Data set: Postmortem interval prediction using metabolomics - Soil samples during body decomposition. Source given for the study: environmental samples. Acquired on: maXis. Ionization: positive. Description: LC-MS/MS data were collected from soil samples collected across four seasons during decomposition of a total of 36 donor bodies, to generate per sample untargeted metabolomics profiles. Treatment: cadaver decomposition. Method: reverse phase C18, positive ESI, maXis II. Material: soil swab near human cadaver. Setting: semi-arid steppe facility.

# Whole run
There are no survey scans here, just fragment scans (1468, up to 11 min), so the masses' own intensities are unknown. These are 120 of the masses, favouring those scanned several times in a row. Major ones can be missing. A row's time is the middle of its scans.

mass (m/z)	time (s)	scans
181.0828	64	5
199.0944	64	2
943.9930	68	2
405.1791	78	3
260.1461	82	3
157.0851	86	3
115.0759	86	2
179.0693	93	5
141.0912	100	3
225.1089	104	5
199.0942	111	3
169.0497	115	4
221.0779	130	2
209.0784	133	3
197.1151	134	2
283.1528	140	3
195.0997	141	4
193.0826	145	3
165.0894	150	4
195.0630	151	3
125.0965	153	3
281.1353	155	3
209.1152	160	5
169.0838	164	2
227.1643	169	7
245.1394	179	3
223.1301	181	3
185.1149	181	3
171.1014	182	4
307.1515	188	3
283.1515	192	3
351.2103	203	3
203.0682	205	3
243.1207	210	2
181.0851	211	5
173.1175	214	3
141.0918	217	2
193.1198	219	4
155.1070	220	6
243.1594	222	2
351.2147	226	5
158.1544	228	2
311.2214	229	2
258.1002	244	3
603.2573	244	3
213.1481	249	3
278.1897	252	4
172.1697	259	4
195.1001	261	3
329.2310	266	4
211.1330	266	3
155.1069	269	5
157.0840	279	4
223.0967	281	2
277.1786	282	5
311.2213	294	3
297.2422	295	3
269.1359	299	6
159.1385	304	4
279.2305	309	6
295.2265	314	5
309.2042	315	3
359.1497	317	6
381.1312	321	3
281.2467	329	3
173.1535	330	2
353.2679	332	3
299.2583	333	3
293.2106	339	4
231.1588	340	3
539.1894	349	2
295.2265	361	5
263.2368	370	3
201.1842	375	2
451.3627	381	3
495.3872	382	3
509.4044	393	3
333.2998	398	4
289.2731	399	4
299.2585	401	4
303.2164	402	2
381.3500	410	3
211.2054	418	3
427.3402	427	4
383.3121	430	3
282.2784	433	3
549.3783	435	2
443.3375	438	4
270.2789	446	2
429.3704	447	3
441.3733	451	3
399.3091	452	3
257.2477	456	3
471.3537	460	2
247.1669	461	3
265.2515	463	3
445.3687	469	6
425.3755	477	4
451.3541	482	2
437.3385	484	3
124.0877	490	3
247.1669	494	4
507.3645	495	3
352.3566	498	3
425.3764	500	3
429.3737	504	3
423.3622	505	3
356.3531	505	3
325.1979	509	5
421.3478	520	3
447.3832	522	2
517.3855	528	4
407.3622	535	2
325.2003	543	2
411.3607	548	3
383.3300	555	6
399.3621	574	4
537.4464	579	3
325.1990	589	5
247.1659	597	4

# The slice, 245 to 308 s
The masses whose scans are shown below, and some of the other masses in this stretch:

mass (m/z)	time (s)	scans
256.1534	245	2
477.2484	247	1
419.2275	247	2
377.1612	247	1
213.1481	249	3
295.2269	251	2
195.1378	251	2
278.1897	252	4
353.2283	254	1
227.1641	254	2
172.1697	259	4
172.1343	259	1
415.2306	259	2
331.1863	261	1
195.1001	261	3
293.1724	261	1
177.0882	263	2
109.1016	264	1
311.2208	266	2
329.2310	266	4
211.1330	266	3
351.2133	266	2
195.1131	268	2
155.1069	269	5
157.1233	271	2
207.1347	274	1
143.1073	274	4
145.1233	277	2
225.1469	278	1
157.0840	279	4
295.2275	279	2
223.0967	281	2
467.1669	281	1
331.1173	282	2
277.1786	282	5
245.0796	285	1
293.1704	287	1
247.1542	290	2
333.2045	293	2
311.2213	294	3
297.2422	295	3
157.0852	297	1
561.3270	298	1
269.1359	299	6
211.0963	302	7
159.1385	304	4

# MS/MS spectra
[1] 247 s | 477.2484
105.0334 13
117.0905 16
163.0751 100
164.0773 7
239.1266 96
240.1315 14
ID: Composition C26H37O8+; not identified further. Class: Benzene and substituted derivatives.
Fragment ions: 105.0334: C7H5O+; 117.0905: C6H13O2+; 163.0751: C10H11O2+; 239.1266: C13H19O4+

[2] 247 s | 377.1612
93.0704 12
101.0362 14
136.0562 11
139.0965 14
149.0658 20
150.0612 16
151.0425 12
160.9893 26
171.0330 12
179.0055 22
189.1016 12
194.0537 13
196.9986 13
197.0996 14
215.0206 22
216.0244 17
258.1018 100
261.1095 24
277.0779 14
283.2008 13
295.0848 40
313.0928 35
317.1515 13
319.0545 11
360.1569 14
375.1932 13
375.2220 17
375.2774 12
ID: Losses from the precursor: C6H12O6 to 197.0996. By mass alone: 93.0704 C7H9+.

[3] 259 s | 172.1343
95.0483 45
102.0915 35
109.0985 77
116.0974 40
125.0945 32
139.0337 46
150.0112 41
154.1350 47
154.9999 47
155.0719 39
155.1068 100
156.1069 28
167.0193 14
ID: Composition C9H18NO2+; not identified further. A better scan would help confirm this.

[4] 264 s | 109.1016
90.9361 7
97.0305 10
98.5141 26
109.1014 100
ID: Best ion formula, uncertain: C8H13+. Possibly formed in the source.

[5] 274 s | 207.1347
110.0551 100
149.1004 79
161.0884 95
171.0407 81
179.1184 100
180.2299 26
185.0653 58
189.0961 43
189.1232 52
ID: Best ion formula, uncertain: C13H19O2+. A better scan would help confirm this.

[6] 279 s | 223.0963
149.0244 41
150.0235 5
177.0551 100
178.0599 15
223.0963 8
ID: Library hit: Diethyl phthalate; C12H14O4; [M+H]+; CCOC(=O)c1ccccc1C(=O)OCC.
Fragment ions: 149.0244: C8H5O3+ loss of C4H10O; 177.0551: C10H9O3+ loss of C2H6O; 223.0963: C12H15O4+ precursor

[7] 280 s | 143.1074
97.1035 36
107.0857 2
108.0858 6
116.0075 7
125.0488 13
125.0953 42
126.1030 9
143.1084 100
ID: Best ion formula, uncertain: C8H15O2+.

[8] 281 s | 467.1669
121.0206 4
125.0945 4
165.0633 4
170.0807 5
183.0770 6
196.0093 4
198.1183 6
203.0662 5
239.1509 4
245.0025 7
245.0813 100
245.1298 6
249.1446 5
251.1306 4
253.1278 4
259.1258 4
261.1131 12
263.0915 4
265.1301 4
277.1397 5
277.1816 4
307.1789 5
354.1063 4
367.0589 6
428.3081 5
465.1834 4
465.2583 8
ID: Appears at about the same time as scan 6, and together they fit one molecule, C12H14O4, as [M+H]+ there and [2M+Na]+ here. Likely Diethyl phthalate, CCOC(=O)c1ccccc1C(=O)OCC (C12H14O4, [2M+Na]+). This ion alone may not settle the call.
Fragment ions: 183.0770: C11H12NaO+; 203.0662: C10H12NaO3+; 245.0813: C14H13O4+; 249.1446: C13H22NaO3+; 251.1306: C14H19O4+; 253.1278: C10H21O7+; 261.1131: C15H17O4+; 265.1301: C11H21O7+; 277.1397: C14H22NaO4+; 277.1816: C17H25O3+

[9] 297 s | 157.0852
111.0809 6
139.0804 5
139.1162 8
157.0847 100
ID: Best ion formula, uncertain: C8H13O3+.

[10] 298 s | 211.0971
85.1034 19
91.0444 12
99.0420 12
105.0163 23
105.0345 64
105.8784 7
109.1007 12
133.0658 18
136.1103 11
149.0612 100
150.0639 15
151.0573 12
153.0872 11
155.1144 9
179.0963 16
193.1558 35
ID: Likely 2-(2-Hydroxyethoxy)ethyl benzoate, O=C(OCCOCCO)c1ccccc1 (C11H14O4, [M+H]+). Class: Benzene and substituted derivatives. A better scan would help confirm this.
Fragment ions: 105.0163: C3H5O4+; 105.0345: C7H5O+ benzoyl; 109.1007: C8H13+; 133.0658: C9H9O+ loss of C2H6O3; 149.0612: C9H9O2+ (*CCOC(=O)c1ccccc1)
Chance of each structure for C11H14O4 [M+H]+: 0.74 2-(2-Hydroxyethoxy)ethyl benzoate, O=C(OCCOCCO)c1ccccc1; 0.26 not listed

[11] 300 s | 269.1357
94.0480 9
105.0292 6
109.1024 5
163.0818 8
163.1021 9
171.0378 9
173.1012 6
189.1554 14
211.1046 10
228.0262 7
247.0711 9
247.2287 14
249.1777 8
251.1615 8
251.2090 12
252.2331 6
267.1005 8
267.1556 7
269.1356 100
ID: Best ion formula, uncertain: C12H22NaO5+. This ion alone may not settle the call.

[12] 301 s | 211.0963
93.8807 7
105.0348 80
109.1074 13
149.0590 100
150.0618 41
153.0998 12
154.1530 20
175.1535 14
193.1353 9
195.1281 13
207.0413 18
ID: Likely 2-(2-Hydroxyethoxy)ethyl benzoate, O=C(OCCOCCO)c1ccccc1 (C11H14O4, [M+H]+). Class: Benzene and substituted derivatives. A better scan would help confirm this.
Fragment ions: 105.0348: C7H5O+ benzoyl; 149.0590: C9H9O2+ (*CCOC(=O)c1ccccc1)
Chance of each structure for C11H14O4 [M+H]+: 0.76 2-(2-Hydroxyethoxy)ethyl benzoate, O=C(OCCOCCO)c1ccccc1; 0.24 not listed

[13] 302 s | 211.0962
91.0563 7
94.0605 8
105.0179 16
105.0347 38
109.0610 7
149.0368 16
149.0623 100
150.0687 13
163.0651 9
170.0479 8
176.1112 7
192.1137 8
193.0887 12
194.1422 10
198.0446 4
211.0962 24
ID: Best ion formula, uncertain: C11H15O4+.

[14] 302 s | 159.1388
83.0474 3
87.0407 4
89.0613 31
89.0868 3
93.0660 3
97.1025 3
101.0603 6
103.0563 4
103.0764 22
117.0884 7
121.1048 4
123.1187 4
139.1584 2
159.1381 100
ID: C9H19O2+; most likely C9H18O2 as [M+H]+. No structure assigned. A better scan would help confirm this.
Fragment ions: 83.0474: C5H7O+; 97.1025: C7H13+ loss of C2H6O2; 101.0603: C5H9O2+ loss of C4H10; 103.0764: C5H11O2+ loss of C4H8; 159.1381: C9H19O2+ precursor
Chance of each structure for C9H18O2 [M+H]+: 0.08 7-methyloctanoic acid, CC(C)CCCCCC(=O)O; 0.05 Perlargonic acid, CCCCCCCCC(=O)O; 0.04 4-Methyl-octanoic Acid, CCCCC(C)CCC(=O)O; 0.03 2-methyloctanoic acid, CCCCCCC(C)C(=O)O; 0.03 6-methyloctanoic acid, CCC(C)CCCCC(=O)O; 0.77 not listed

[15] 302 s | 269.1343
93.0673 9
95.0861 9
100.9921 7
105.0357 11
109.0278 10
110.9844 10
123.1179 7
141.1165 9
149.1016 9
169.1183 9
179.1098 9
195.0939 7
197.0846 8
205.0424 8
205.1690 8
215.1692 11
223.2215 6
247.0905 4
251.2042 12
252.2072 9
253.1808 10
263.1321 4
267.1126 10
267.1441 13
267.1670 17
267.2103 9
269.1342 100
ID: By mass alone: 123.1179 C9H15+, 95.0861 C7H11+.

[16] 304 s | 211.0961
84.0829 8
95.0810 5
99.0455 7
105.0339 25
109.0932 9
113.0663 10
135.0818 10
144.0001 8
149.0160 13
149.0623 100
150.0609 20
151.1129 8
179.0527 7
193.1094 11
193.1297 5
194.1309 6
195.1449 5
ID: Composition C11H15O4+; not identified further. A better scan would help confirm this. Much of the strong signal is not assigned to this ion.

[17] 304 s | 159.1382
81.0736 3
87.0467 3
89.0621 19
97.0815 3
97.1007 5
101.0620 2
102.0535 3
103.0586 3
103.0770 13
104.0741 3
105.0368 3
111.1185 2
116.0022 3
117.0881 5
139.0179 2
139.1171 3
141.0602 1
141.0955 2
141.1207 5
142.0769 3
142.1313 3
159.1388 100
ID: C9H19O2+; most likely C9H18O2 as [M+H]+. No structure assigned.

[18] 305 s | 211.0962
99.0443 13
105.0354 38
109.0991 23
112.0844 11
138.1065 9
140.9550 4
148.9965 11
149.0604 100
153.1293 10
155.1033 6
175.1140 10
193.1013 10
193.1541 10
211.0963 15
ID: Likely 2-(2-Hydroxyethoxy)ethyl benzoate, O=C(OCCOCCO)c1ccccc1 (C11H14O4, [M+H]+). Class: Benzene and substituted derivatives. A better scan would help confirm this.
Fragment ions: 99.0443: C5H7O2+; 149.0604: C9H9O2+ (*CCOC(=O)c1ccccc1); 211.0963: C11H15O4+ precursor
Chance of each structure for C11H14O4 [M+H]+: 0.77 2-(2-Hydroxyethoxy)ethyl benzoate, O=C(OCCOCCO)c1ccccc1; 0.23 not listed

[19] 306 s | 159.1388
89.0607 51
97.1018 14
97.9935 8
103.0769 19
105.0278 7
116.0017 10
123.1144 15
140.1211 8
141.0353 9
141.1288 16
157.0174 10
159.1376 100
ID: C9H19O2+; most likely C9H18O2 as [M+H]+. No structure assigned.
Fragment ions: 97.1018: C7H13+ loss of C2H6O2; 103.0769: C5H11O2+ loss of C4H8; 141.1288: C9H17O+ loss of H2O; 159.1376: C9H19O2+ precursor
Chance of each structure for C9H18O2 [M+H]+: 0.26 Perlargonic acid, CCCCCCCCC(=O)O; 0.03 Methyl n-octanoate, CCCCCCCC(=O)OC; 0.71 not listed

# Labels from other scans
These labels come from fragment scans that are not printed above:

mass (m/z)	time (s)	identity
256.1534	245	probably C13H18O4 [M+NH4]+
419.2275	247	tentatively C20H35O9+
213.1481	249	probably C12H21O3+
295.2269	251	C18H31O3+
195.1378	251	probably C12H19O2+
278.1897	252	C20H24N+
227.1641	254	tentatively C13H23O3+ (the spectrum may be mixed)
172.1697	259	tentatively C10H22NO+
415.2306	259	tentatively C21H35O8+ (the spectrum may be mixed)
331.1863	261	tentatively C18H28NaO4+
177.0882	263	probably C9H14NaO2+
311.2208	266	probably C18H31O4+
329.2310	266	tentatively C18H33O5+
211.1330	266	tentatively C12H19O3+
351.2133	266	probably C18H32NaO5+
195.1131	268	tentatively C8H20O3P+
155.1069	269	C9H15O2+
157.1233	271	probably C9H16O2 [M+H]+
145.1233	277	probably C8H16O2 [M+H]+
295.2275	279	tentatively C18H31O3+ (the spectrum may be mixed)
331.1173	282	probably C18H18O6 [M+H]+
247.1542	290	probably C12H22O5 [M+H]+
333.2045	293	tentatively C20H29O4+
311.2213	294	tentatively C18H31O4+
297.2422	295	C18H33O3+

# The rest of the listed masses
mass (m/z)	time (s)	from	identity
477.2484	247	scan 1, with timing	probably [2M+H]+ of the molecule that gives 256.1534 (C13H18O4)
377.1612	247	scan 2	unknown
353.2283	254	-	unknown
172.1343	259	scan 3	probably C9H18NO2+
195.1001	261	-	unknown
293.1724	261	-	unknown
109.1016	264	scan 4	tentatively C8H13+
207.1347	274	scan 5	tentatively C13H19O2+
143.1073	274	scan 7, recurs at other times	tentatively C8H15O2+ (perhaps background, or a peak's tail)
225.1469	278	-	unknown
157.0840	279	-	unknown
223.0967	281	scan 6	putatively Diethyl phthalate, C12H14O4 [M+H]+, usually a lab contaminant
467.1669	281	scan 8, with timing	probably [2M+Na]+ of the molecule that gives 223.0967 (putatively Diethyl phthalate), usually a lab contaminant
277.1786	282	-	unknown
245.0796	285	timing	probably [M+Na]+ of the molecule that gives 223.0967 (putatively Diethyl phthalate), usually a lab contaminant
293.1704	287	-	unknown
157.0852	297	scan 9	tentatively C8H13O3+
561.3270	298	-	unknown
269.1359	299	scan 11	tentatively C12H22NaO5+
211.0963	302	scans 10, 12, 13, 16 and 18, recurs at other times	likely 2-(2-Hydroxyethoxy)ethyl benzoate, C11H14O4 [M+H]+, usually a lab contaminant (perhaps background, or a peak's tail)
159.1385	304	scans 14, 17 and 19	probably C9H18O2 [M+H]+

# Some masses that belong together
- At 245 s, 2 masses probably come from one molecule, C13H18O4: 256.1534 [M+NH4]+ and 477.2484 [2M+H]+.
- At 281 s, 3 masses probably come from one molecule, putatively Diethyl phthalate (C12H14O4), usually a lab contaminant: 223.0967 [M+H]+, 245.0796 [M+Na]+ and 467.1669 [2M+Na]+.